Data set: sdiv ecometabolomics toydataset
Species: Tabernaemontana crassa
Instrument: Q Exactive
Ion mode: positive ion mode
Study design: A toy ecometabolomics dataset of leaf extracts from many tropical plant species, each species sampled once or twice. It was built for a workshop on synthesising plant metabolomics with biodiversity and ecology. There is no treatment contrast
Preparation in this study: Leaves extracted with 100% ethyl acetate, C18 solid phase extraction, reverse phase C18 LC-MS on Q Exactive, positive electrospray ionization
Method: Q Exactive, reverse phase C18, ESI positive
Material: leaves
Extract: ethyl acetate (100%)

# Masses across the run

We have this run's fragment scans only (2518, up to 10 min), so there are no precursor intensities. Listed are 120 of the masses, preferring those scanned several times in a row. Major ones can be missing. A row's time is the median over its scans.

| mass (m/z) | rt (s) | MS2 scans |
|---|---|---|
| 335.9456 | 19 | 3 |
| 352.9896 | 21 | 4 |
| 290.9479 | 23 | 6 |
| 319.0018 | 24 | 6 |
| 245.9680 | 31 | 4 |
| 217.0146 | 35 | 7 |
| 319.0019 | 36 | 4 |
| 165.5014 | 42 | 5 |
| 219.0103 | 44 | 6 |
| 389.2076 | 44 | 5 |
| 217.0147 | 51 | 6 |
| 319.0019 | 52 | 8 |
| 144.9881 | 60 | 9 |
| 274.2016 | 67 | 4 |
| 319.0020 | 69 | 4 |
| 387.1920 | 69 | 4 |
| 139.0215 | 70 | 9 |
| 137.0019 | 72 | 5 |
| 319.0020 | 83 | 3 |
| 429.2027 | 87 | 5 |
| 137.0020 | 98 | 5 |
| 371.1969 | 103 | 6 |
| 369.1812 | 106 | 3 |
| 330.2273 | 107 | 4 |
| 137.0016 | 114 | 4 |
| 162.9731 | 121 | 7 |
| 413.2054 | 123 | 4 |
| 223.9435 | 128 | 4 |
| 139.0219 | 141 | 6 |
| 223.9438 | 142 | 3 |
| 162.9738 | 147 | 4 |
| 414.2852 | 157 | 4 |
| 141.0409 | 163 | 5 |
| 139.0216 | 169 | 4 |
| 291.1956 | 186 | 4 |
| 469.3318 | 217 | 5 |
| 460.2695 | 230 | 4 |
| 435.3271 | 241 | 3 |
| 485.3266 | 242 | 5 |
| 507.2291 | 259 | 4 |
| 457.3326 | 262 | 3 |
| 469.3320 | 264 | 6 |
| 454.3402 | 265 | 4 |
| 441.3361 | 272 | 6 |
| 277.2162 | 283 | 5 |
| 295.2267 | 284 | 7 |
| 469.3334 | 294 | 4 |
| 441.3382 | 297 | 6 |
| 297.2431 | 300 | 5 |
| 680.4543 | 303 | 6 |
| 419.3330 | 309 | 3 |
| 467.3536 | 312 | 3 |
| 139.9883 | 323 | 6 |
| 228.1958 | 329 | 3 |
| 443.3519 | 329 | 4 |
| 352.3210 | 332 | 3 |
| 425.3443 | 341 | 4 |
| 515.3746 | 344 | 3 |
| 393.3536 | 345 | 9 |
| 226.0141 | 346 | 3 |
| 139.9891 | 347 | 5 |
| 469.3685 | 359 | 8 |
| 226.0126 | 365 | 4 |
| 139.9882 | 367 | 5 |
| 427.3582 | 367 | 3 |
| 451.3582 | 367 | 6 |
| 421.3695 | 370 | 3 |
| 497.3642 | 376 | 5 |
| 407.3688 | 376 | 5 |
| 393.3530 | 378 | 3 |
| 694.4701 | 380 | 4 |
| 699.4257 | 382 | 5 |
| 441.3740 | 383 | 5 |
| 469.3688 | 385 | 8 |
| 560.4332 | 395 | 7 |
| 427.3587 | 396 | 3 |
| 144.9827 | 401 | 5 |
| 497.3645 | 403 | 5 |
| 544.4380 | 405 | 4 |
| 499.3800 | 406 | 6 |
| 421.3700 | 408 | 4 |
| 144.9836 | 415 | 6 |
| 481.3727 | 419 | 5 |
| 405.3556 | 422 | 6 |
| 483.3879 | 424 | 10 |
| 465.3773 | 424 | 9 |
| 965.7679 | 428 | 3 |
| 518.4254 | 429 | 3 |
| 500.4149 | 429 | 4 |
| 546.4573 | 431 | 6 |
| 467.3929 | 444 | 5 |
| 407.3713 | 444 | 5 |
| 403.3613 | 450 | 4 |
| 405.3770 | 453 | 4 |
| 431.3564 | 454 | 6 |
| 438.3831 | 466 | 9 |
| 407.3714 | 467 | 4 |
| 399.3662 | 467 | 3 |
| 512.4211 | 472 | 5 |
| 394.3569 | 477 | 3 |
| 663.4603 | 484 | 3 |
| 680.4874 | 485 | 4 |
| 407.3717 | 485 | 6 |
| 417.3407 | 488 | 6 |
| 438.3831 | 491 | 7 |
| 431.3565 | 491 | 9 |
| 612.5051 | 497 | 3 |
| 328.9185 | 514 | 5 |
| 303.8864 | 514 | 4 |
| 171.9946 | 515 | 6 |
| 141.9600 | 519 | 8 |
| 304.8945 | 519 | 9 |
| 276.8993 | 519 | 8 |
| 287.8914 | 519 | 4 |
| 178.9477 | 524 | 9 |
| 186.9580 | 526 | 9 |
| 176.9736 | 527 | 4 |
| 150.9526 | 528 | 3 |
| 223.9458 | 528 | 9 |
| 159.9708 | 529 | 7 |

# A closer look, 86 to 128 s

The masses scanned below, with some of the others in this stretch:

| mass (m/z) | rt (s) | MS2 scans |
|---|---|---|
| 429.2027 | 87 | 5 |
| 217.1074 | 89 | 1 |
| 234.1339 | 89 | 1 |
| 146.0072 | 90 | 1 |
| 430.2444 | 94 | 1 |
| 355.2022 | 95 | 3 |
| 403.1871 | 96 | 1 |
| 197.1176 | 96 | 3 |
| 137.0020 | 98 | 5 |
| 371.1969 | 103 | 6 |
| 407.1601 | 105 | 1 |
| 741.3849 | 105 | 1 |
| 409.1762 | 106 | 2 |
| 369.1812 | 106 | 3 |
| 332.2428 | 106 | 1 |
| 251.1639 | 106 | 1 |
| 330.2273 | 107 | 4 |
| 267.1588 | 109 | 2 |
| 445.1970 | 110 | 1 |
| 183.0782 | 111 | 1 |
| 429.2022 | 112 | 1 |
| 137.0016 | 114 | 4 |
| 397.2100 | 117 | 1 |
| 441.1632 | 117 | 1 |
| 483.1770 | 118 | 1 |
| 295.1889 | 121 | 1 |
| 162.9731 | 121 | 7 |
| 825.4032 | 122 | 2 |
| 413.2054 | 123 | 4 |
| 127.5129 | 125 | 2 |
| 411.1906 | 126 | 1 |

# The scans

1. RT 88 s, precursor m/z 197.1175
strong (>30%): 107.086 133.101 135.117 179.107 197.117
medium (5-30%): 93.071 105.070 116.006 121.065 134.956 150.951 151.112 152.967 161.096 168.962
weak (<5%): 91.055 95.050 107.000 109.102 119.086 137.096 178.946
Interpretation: [M+H]+ of Loliolide (C11H16O3); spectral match. CC1(C)CC(O)CC2(C)OC(=O)C=C12.
Peak formulas, by exact mass: m/z 91.055 C7H7+; m/z 93.071 C7H9+; m/z 95.050 C6H7O+; m/z 105.070 C8H9+; m/z 107.086 C8H11+; m/z 109.102 C8H13+; m/z 119.086 C9H11+; m/z 121.065 C8H9O+; m/z 133.101 C10H13+; m/z 135.117 C10H15+; m/z 137.096 C9H13O+; m/z 151.112 C10H15O+; m/z 161.096 C11H13O+; m/z 179.107 C11H15O2+; m/z 197.117 precursor

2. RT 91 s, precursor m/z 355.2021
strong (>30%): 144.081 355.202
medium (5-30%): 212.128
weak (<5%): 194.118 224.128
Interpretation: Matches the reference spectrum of Yohimbine. Formula C21H26N2O3, ion [M+H]+, structure COC(=O)C1C(O)CCC2CN3CCc4c([nH]c5ccccc45)C3CC21.
Peak formulas, by exact mass: m/z 144.081 C10H10N+; m/z 194.118 C11H16NO2+; m/z 212.128 C11H18NO3+; m/z 224.128 C12H18NO3+; m/z 355.202 precursor

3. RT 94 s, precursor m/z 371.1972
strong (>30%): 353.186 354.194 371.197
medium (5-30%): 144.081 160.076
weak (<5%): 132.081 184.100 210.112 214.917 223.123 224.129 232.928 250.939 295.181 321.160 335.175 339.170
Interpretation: Ion C21H27N2O4+, likely [M+H]+ of C21H26N2O4; structure open. (p = 0.96). Likely class: Yohimbine alkaloids.
Peak formulas, by exact mass: m/z 144.081 C10H10N+; m/z 160.076 C10H10NO+; m/z 210.112 C11H16NO3+; m/z 223.123 C15H15N2+; m/z 224.129 C12H18NO3+; m/z 295.181 C19H23N2O+; m/z 321.160 C20H21N2O2+; m/z 339.170 C20H23N2O3+; m/z 353.186 C21H25N2O3+; m/z 371.197 precursor
Possible structures for C21H26N2O4 [M+H]+ (probability): COC(=O)C1C(O)CCC2CN3CCC4(O)C(=Nc5ccccc54)C3CC21: 27%; COC(=O)C1C(O)CCC2CN3CCc4c(n(O)c5ccccc45)C3CC21: 9%; Yohimbine beta-N-oxide, COC(=O)C1C(O)CCC2C[N+]3([O-])CCc4c([nH]c5ccccc45)C3CC21: 4%; something else: 60%

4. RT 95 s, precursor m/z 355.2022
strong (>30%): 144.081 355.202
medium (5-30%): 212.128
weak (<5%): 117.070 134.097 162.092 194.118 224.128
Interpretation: C21H26N2O3, seen as [M+H]+. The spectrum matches Yohimbine, C1CN2CC3CCC(O)C(C(=O)OC)C3CC2c2[nH]c3ccccc3c21 (MSI level 2). Compound class: Alkaloids and derivatives / Yohimbine alkaloids.
Peak formulas, by exact mass: m/z 117.070 C9H9+; m/z 134.097 C9H12N+; m/z 144.081 C10H10N+; m/z 162.092 C10H12NO+; m/z 194.118 C11H16NO2+; m/z 212.128 C11H18NO3+; m/z 224.128 C12H18NO3+; m/z 355.202 precursor

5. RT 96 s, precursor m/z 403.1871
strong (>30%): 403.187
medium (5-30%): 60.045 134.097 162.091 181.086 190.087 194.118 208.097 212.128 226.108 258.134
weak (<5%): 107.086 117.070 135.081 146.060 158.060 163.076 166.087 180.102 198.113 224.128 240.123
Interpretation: Ion C21H27N2O6+, likely [M+H]+ of C21H26N2O6; structure open. This scan alone may not settle the call. (p = 0.79).
Peak formulas, by exact mass: m/z 60.045 C2H6NO+; m/z 107.086 C8H11+; m/z 117.070 C9H9+; m/z 134.097 C9H12N+; m/z 135.081 C9H11O+; m/z 146.060 C9H8NO+; m/z 158.060 C10H8NO+; m/z 162.091 C10H12NO+; m/z 163.076 C10H11O2+; m/z 166.087 C9H12NO2+; m/z 180.102 C10H14NO2+; m/z 181.086 C10H13O3+; m/z 190.087 C11H12NO2+; m/z 194.118 C11H16NO2+; m/z 198.113 C10H16NO3+; m/z 208.097 C11H14NO3+; m/z 212.128 C11H18NO3+; m/z 224.128 C12H18NO3+; m/z 226.108 C11H16NO4+; m/z 240.123 C12H18NO4+; m/z 258.134 C12H20NO5+; m/z 403.187 precursor

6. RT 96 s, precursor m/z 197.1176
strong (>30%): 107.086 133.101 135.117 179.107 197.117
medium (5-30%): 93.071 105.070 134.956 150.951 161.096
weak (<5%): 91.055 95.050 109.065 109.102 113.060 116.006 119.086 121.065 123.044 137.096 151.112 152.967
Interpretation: Neutral formula C11H16O3 ([M+H]+); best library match Loliolide, SMILES CC1(C)CC(O)CC2(C)OC(=O)C=C12.
Peak formulas, by exact mass: m/z 91.055 C7H7+; m/z 93.071 C7H9+; m/z 95.050 C6H7O+; m/z 105.070 C8H9+; m/z 107.086 C8H11+; m/z 109.065 C7H9O+; m/z 109.102 C8H13+; m/z 113.060 C6H9O2+; m/z 119.086 C9H11+; m/z 121.065 C8H9O+; m/z 123.044 C7H7O2+; m/z 133.101 C10H13+; m/z 135.117 C10H15+; m/z 137.096 C9H13O+; m/z 151.112 C10H15O+; m/z 161.096 C11H13O+; m/z 179.107 C11H15O2+; m/z 197.117 precursor

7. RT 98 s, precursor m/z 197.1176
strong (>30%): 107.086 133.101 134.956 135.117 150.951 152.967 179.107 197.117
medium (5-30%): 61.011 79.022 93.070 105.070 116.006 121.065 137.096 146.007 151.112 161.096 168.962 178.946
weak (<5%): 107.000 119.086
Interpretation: Tentatively Loliolide, CC1(C)CC(O)CC2(C)OC(=O)C=C12 (C11H16O3, [M+H]+). (p = 0.58).
Peak formulas, by exact mass: m/z 93.070 C7H9+; m/z 105.070 C8H9+; m/z 107.086 C8H11+; m/z 119.086 C9H11+; m/z 121.065 C8H9O+; m/z 133.101 C10H13+; m/z 135.117 C10H15+; m/z 137.096 C9H13O+; m/z 151.112 C10H15O+; m/z 161.096 C11H13O+; m/z 179.107 C11H15O2+; m/z 197.117 precursor
Possible structures for C11H16O3 [M+H]+ (probability): Loliolide, CC1(C)CC(O)CC2(C)OC(=O)C=C12: 58%; 8-hydroxy-5,5-dimethyl-4-oxatricyclo[5.2.1.02,6]decan-3-one, CC1(C)OC(=O)C2C3CC(O)C(C3)C21: 7%; CC(C)(O)C1C2CC3OC(=O)C1C3C2: 3%; something else: 32%

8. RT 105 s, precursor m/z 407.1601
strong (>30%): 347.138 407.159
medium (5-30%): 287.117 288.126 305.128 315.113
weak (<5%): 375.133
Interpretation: Ion formula probably C21H24N2NaO5+. Another ion of the same compound would help confirm this. (p = 0.77).
Peak formulas, by exact mass: m/z 288.126 C16H18NO4+; m/z 347.138 C19H20N2NaO3+; m/z 375.133 C20H20N2NaO4+; m/z 407.159 precursor

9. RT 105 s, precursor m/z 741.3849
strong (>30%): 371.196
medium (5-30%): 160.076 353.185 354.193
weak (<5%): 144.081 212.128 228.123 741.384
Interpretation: Appears at about the same time as scan 3, and together they fit one molecule, C21H26N2O4, as [M+H]+ there and [2M+H]+ here. The ion is then C42H53N4O8+.
Peak formulas, by exact mass: m/z 160.076 C10H10NO+; m/z 354.193 C18H28NO6+; m/z 741.384 precursor

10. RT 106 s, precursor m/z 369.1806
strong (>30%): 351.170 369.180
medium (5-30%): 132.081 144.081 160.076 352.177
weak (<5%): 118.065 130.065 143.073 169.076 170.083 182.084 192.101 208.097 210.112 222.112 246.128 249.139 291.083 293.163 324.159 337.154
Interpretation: Ion C21H25N2O4+, likely [M+H]+ of C21H24N2O4; structure open. (p = 0.98).
Peak formulas, by exact mass: m/z 118.065 C8H8N+; m/z 130.065 C9H8N+; m/z 132.081 C9H10N+; m/z 144.081 C10H10N+; m/z 160.076 C10H10NO+; m/z 169.076 C11H9N2+; m/z 170.083 C8H12NO3+; m/z 192.101 C11H14NO2+; m/z 208.097 C11H14NO3+; m/z 210.112 C11H16NO3+; m/z 222.112 C12H16NO3+; m/z 246.128 C18H16N+; m/z 249.139 C17H17N2+; m/z 324.159 C20H22NO3+; m/z 337.154 C20H21N2O3+; m/z 351.170 C21H23N2O3+; m/z 369.180 precursor

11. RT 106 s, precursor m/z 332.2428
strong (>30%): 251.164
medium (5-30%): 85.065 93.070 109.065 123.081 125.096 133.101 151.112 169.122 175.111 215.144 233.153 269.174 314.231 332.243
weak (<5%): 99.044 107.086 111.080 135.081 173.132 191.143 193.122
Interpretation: Ion C17H34NO5+, likely [M+NH4]+ of C17H30O5; structure open. (p = 0.81).
Peak formulas, by exact mass: m/z 85.065 C5H9O+; m/z 93.070 C7H9+; m/z 99.044 C5H7O2+; m/z 109.065 C7H9O+; m/z 123.081 C8H11O+; m/z 125.096 C8H13O+; m/z 133.101 C10H13+; m/z 151.112 C10H15O+; m/z 169.122 C10H17O2+; m/z 175.111 C12H15O+; m/z 215.144 C15H19O+; m/z 233.153 C15H21O2+; m/z 251.164 C15H23O3+; m/z 269.174 C15H25O4+; m/z 314.231 C17H32NO4+; m/z 332.243 precursor

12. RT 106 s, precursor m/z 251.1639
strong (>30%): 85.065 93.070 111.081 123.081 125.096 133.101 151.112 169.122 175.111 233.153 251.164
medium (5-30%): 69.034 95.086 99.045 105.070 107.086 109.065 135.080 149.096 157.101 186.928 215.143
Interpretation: Ion formula C15H23O3+; adduct and structure open. (p = 1.00).
Peak formulas, by exact mass: m/z 69.034 C4H5O+; m/z 85.065 C5H9O+; m/z 93.070 C7H9+; m/z 95.086 C7H11+; m/z 99.045 C5H7O2+; m/z 105.070 C8H9+; m/z 107.086 C8H11+; m/z 109.065 C7H9O+; m/z 111.081 C7H11O+; m/z 123.081 C8H11O+; m/z 125.096 C8H13O+; m/z 133.101 C10H13+; m/z 135.080 C9H11O+; m/z 149.096 C10H13O+; m/z 151.112 C10H15O+; m/z 157.101 C12H13+; m/z 169.122 C10H17O2+; m/z 175.111 C12H15O+; m/z 215.143 C15H19O+; m/z 233.153 C15H21O2+; m/z 251.164 precursor

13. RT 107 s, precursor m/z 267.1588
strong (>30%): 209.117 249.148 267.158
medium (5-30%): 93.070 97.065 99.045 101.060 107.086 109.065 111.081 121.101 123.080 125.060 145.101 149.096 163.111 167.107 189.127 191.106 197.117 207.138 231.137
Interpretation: Ion formula C15H23O4+; adduct and structure open. (p = 1.00).
Peak formulas, by exact mass: m/z 93.070 C7H9+; m/z 97.065 C6H9O+; m/z 99.045 C5H7O2+; m/z 101.060 C5H9O2+; m/z 107.086 C8H11+; m/z 109.065 C7H9O+; m/z 111.081 C7H11O+; m/z 123.080 C8H11O+; m/z 125.060 C7H9O2+; m/z 145.101 C11H13+; m/z 149.096 C10H13O+; m/z 163.111 C11H15O+; m/z 167.107 C10H15O2+; m/z 189.127 C13H17O+; m/z 191.106 C12H15O2+; m/z 197.117 C11H17O3+; m/z 207.138 C13H19O2+; m/z 209.117 C12H17O3+; m/z 231.137 C15H19O2+; m/z 249.148 C15H21O3+; m/z 267.158 precursor

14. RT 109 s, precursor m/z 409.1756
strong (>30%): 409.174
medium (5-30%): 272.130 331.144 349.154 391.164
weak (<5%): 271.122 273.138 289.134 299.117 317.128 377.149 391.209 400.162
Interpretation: Ion C23H25N2O5+, likely [M+H]+ of C23H24N2O5; structure open. (p = 0.95).
Peak formulas, by exact mass: m/z 271.122 C19H15N2+; m/z 272.130 C16H18NO3+; m/z 273.138 C19H17N2+; m/z 299.117 C20H15N2O+; m/z 317.128 C20H17N2O2+; m/z 331.144 C21H19N2O2+; m/z 349.154 C21H21N2O3+; m/z 377.149 C22H21N2O4+; m/z 391.164 C23H23N2O4+; m/z 409.174 precursor

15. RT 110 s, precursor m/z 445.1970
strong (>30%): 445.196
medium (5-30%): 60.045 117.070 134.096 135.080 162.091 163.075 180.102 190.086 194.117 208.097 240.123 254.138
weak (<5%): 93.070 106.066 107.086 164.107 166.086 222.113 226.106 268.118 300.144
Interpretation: Ion C23H29N2O7+, likely [M+H]+ of C23H28N2O7; structure open. This scan alone may not settle the call. (p = 0.80).
Peak formulas, by exact mass: m/z 60.045 C2H6NO+; m/z 93.070 C7H9+; m/z 106.066 C7H8N+; m/z 107.086 C8H11+; m/z 117.070 C9H9+; m/z 134.096 C9H12N+; m/z 135.080 C9H11O+; m/z 162.091 C10H12NO+; m/z 163.075 C10H11O2+; m/z 164.107 C10H14NO+; m/z 166.086 C9H12NO2+; m/z 180.102 C10H14NO2+; m/z 190.086 C11H12NO2+; m/z 194.117 C11H16NO2+; m/z 208.097 C11H14NO3+; m/z 222.113 C12H16NO3+; m/z 240.123 C12H18NO4+; m/z 254.138 C13H20NO4+; m/z 268.118 C13H18NO5+; m/z 300.144 C14H22NO6+; m/z 445.196 precursor
Possible structures for C23H28N2O7 [M+H]+ (probability): COC(=O)N1c2c(O)cccc2C23CC[N+]4([O-])CCCC5(CCC12C(O)(C(=O)OC)C5)C34 (in silico): 10%; COC(=O)N1c2ccc(O)cc2C23CC[N+]4([O-])CCCC5(CCC12C(O)(C(=O)OC)C5)C34 (in silico): 3%; something else: 87%

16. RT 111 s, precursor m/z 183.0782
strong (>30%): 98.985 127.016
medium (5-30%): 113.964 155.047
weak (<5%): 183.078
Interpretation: Triethyl phosphate, CCOP(=O)(OCC)OCC; C6H15O4P, [M+H]+. No standard was run. (p = 0.98). Likely class: Organic phosphoric acids and derivatives.
Peak formulas, by exact mass: m/z 98.985 H4O4P+; m/z 127.016 C2H8O4P+; m/z 155.047 C4H12O4P+; m/z 183.078 precursor
Possible structures for C6H15O4P [M+H]+ (probability): Triethyl phosphate, CCOP(=O)(OCC)OCC: 98%; something else: 2%

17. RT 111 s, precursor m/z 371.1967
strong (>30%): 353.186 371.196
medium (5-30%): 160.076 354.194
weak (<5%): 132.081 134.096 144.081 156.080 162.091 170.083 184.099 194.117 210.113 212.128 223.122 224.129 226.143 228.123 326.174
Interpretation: Ion C21H27N2O4+, likely [M+H]+ of C21H26N2O4; structure open. (p = 0.99). Likely class: Yohimbine alkaloids.
Peak formulas, by exact mass: m/z 132.081 C9H10N+; m/z 144.081 C10H10N+; m/z 160.076 C10H10NO+; m/z 184.099 C9H14NO3+; m/z 210.113 C11H16NO3+; m/z 212.128 C11H18NO3+; m/z 353.186 C21H25N2O3+; m/z 371.196 precursor
Possible structures for C21H26N2O4 [M+H]+ (probability): COC(=O)C1C(O)CCC2CN3CCC4(O)C(=Nc5ccccc54)C3CC21: 27%; COC(=O)C1C(O)CCC2CN3CCc4c(n(O)c5ccccc45)C3CC21: 9%; Yohimbine beta-N-oxide, COC(=O)C1C(O)CCC2C[N+]3([O-])CCc4c([nH]c5ccccc45)C3CC21: 4%; something else: 60%

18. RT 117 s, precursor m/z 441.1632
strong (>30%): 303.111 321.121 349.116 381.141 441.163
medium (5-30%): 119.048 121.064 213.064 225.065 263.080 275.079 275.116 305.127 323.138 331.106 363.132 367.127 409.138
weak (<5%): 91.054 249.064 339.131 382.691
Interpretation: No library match. No formula scored well. Mass differences fit CH4O to 409.138, C2H4O2 to 381.141. Fragments with one fitting formula: 91.054 C7H7+.

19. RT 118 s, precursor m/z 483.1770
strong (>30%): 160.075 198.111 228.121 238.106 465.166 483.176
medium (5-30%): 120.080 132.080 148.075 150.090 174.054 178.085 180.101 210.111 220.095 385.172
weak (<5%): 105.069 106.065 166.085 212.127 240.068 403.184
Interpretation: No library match. Tentative formulas, best first: C23H28N2NaO8+, score 0.09. Mass differences fit H2O to 465.166.

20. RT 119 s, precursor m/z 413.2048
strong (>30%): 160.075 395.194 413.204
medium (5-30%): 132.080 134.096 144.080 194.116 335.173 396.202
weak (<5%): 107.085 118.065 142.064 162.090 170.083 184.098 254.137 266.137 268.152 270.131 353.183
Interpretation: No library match. Tentative formulas, best first: C18H29N4O7+, score 0.19; C21H30N2NaO5+, score 0.17. Mass differences fit H2O to 395.194.

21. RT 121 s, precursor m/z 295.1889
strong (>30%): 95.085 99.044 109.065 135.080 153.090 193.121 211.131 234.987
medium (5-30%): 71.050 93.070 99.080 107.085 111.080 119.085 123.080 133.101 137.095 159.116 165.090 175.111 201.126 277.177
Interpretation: Ion C17H27O4+, likely [M+H]+ of C17H26O4; structure open. (p = 0.78).
Peak formulas, by exact mass: m/z 71.050 C4H7O+; m/z 93.070 C7H9+; m/z 95.085 C7H11+; m/z 99.044 C5H7O2+; m/z 99.080 C6H11O+; m/z 107.085 C8H11+; m/z 109.065 C7H9O+; m/z 111.080 C7H11O+; m/z 119.085 C9H11+; m/z 123.080 C8H11O+; m/z 133.101 C10H13+; m/z 135.080 C9H11O+; m/z 165.090 C10H13O2+; m/z 193.121 C12H17O2+

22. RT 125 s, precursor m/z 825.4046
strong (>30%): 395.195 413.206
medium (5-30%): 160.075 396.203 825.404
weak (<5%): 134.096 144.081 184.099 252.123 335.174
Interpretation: Ion formula probably C46H57N4O10+. Another ion of the same compound would help confirm this. (p = 0.88).
Peak formulas, by exact mass: m/z 160.075 C10H10NO+; m/z 396.203 C20H30NO7+; m/z 825.404 precursor

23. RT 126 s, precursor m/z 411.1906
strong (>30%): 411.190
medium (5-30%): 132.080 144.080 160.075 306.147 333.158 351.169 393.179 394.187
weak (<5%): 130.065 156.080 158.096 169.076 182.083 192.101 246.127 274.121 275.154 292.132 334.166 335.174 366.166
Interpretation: Ion C23H27N2O5+, likely [M+H]+ of C23H26N2O5; structure open. (p = 0.75).
Peak formulas, by exact mass: m/z 130.065 C9H8N+; m/z 132.080 C9H10N+; m/z 144.080 C10H10N+; m/z 156.080 C11H10N+; m/z 158.096 C11H12N+; m/z 160.075 C10H10NO+; m/z 169.076 C11H9N2+; m/z 182.083 C9H12NO3+; m/z 192.101 C11H14NO2+; m/z 246.127 C18H16N+; m/z 275.154 C19H19N2+; m/z 334.166 C18H24NO5+; m/z 351.169 C21H23N2O3+; m/z 393.179 C23H25N2O4+; m/z 411.190 precursor

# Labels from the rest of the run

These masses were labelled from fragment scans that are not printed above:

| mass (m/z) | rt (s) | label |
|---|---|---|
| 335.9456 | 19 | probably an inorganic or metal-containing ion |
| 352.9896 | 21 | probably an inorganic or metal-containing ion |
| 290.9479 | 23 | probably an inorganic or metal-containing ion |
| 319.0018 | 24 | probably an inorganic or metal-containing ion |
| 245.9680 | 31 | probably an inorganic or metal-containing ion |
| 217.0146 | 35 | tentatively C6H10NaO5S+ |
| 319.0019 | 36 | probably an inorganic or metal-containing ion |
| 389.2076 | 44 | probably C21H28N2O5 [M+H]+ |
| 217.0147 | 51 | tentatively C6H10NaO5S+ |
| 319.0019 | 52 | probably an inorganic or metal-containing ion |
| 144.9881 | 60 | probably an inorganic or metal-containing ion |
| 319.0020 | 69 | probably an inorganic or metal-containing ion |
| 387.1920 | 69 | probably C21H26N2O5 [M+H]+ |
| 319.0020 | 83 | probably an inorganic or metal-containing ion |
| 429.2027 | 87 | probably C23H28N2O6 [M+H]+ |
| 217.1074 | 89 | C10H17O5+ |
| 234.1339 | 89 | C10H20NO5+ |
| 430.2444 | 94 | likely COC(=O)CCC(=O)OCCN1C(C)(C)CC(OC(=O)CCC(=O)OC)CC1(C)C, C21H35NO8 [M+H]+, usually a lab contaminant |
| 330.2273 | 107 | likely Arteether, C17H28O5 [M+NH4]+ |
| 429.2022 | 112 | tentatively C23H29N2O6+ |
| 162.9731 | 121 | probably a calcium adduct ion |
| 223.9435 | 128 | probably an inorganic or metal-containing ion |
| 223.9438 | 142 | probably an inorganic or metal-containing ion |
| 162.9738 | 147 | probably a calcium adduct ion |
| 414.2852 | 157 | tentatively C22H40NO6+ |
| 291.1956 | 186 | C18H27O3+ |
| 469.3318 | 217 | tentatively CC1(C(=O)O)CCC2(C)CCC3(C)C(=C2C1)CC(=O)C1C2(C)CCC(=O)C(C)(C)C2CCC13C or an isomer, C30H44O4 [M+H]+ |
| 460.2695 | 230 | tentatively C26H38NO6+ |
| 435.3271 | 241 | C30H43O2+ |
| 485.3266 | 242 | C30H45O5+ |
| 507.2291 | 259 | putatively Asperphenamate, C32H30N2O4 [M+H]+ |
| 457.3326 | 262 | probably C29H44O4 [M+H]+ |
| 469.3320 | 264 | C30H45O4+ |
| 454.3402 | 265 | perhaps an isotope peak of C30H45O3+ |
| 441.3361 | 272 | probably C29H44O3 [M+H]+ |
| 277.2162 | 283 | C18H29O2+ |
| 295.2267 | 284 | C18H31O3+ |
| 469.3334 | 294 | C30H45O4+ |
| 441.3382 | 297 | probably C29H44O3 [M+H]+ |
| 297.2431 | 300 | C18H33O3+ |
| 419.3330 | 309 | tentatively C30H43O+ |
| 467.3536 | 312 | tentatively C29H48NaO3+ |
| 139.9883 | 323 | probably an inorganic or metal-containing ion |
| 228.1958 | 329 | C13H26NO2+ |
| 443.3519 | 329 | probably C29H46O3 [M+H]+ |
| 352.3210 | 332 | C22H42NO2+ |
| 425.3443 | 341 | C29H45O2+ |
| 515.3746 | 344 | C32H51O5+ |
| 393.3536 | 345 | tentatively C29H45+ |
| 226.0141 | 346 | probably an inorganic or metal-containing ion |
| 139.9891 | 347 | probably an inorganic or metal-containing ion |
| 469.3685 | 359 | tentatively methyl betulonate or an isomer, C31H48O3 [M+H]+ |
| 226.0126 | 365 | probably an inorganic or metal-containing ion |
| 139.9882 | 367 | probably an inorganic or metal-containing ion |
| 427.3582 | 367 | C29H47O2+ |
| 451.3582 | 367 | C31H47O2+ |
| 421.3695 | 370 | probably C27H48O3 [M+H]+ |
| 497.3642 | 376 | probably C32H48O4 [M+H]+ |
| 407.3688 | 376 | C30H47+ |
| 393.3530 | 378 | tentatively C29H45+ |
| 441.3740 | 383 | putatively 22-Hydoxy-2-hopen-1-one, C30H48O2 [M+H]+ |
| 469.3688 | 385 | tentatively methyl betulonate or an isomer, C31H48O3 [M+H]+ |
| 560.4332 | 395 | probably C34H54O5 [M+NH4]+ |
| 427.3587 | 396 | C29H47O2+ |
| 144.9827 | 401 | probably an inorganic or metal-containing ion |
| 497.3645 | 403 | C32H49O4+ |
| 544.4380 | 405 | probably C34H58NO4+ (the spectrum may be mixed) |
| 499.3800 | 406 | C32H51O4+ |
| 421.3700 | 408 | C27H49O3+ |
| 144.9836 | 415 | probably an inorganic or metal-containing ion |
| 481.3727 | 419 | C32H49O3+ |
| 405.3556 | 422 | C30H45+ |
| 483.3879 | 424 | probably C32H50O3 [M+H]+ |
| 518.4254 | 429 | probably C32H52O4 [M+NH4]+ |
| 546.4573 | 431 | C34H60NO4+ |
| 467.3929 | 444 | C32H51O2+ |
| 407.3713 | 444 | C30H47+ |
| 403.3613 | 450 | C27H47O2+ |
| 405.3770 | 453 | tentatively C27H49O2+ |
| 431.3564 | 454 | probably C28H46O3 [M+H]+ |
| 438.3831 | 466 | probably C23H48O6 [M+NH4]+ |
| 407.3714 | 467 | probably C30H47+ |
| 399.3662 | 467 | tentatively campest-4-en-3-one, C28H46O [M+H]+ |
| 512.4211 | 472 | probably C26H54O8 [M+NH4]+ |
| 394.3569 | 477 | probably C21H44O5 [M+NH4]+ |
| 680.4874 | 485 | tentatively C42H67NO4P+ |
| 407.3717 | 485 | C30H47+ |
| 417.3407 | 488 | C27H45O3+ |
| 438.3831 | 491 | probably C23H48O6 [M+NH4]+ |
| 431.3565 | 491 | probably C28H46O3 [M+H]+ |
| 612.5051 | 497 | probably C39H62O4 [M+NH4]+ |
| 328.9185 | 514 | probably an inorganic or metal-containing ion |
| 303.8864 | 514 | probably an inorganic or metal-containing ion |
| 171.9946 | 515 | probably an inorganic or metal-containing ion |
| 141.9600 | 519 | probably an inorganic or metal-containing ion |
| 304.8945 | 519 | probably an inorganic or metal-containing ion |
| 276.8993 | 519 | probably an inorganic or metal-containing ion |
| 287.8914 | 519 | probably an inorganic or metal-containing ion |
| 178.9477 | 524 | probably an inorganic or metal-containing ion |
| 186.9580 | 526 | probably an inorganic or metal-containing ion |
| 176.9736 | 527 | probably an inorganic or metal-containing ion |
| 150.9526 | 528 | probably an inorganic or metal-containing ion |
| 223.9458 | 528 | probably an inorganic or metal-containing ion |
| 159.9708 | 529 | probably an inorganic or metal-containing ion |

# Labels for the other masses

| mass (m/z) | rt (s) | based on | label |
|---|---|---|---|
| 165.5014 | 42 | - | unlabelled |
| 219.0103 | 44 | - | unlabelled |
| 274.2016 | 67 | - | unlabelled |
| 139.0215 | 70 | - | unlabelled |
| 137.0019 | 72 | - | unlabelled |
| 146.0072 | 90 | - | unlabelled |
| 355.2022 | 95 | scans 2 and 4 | putatively Yohimbine, C21H26N2O3 [M+H]+ |
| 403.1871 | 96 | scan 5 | probably C21H26N2O6 [M+H]+ |
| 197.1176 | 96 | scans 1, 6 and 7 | putatively Loliolide, C11H16O3 [M+H]+ |
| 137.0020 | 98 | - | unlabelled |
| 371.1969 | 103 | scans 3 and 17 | probably C21H26N2O4 [M+H]+ |
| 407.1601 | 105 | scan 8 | tentatively C21H24N2NaO5+ |
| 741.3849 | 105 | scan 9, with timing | probably [2M+H]+ of the molecule that gives 371.1969 (C21H26N2O4) |
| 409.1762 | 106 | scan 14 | probably C23H24N2O5 [M+H]+ |
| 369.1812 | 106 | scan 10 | probably C21H24N2O4 [M+H]+ |
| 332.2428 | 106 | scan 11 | probably C17H30O5 [M+NH4]+ |
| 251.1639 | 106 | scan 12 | C15H23O3+ |
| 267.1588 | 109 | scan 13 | C15H23O4+ |
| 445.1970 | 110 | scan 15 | probably C23H28N2O7 [M+H]+ |
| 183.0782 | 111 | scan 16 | Triethyl phosphate, C6H15O4P [M+H]+, usually a lab contaminant |
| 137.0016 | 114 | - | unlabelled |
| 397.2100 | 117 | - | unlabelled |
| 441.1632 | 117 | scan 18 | unlabelled |
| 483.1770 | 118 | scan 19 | unlabelled |
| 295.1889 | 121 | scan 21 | probably C17H26O4 [M+H]+ |
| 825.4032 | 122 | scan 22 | tentatively C46H57N4O10+ |
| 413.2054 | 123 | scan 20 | unlabelled |
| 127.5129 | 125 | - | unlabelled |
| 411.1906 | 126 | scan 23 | probably C23H26N2O5 [M+H]+ |
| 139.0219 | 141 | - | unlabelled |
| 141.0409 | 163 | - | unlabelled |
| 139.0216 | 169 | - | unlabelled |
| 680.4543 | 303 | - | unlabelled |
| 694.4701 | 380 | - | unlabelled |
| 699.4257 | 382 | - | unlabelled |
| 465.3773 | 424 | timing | probably [M+H-H2O]+ of the molecule that gives 483.3879 (C32H50O3) |
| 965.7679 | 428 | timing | probably [2M+H]+ of the molecule that gives 483.3879 (C32H50O3) |
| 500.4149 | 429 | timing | probably [M+NH4]+ of the molecule that gives 483.3879 (C32H50O3) |
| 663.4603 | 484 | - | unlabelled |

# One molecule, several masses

- At 103 s, 2 masses probably come from one molecule, C21H26N2O4: 371.1969 [M+H]+ and 741.3849 [2M+H]+.
- At 424 s, 4 masses probably come from one molecule, C32H50O3: 483.3879 [M+H]+, 500.4149 [M+NH4]+, 465.3773 [M+H-H2O]+ and 965.7679 [2M+H]+.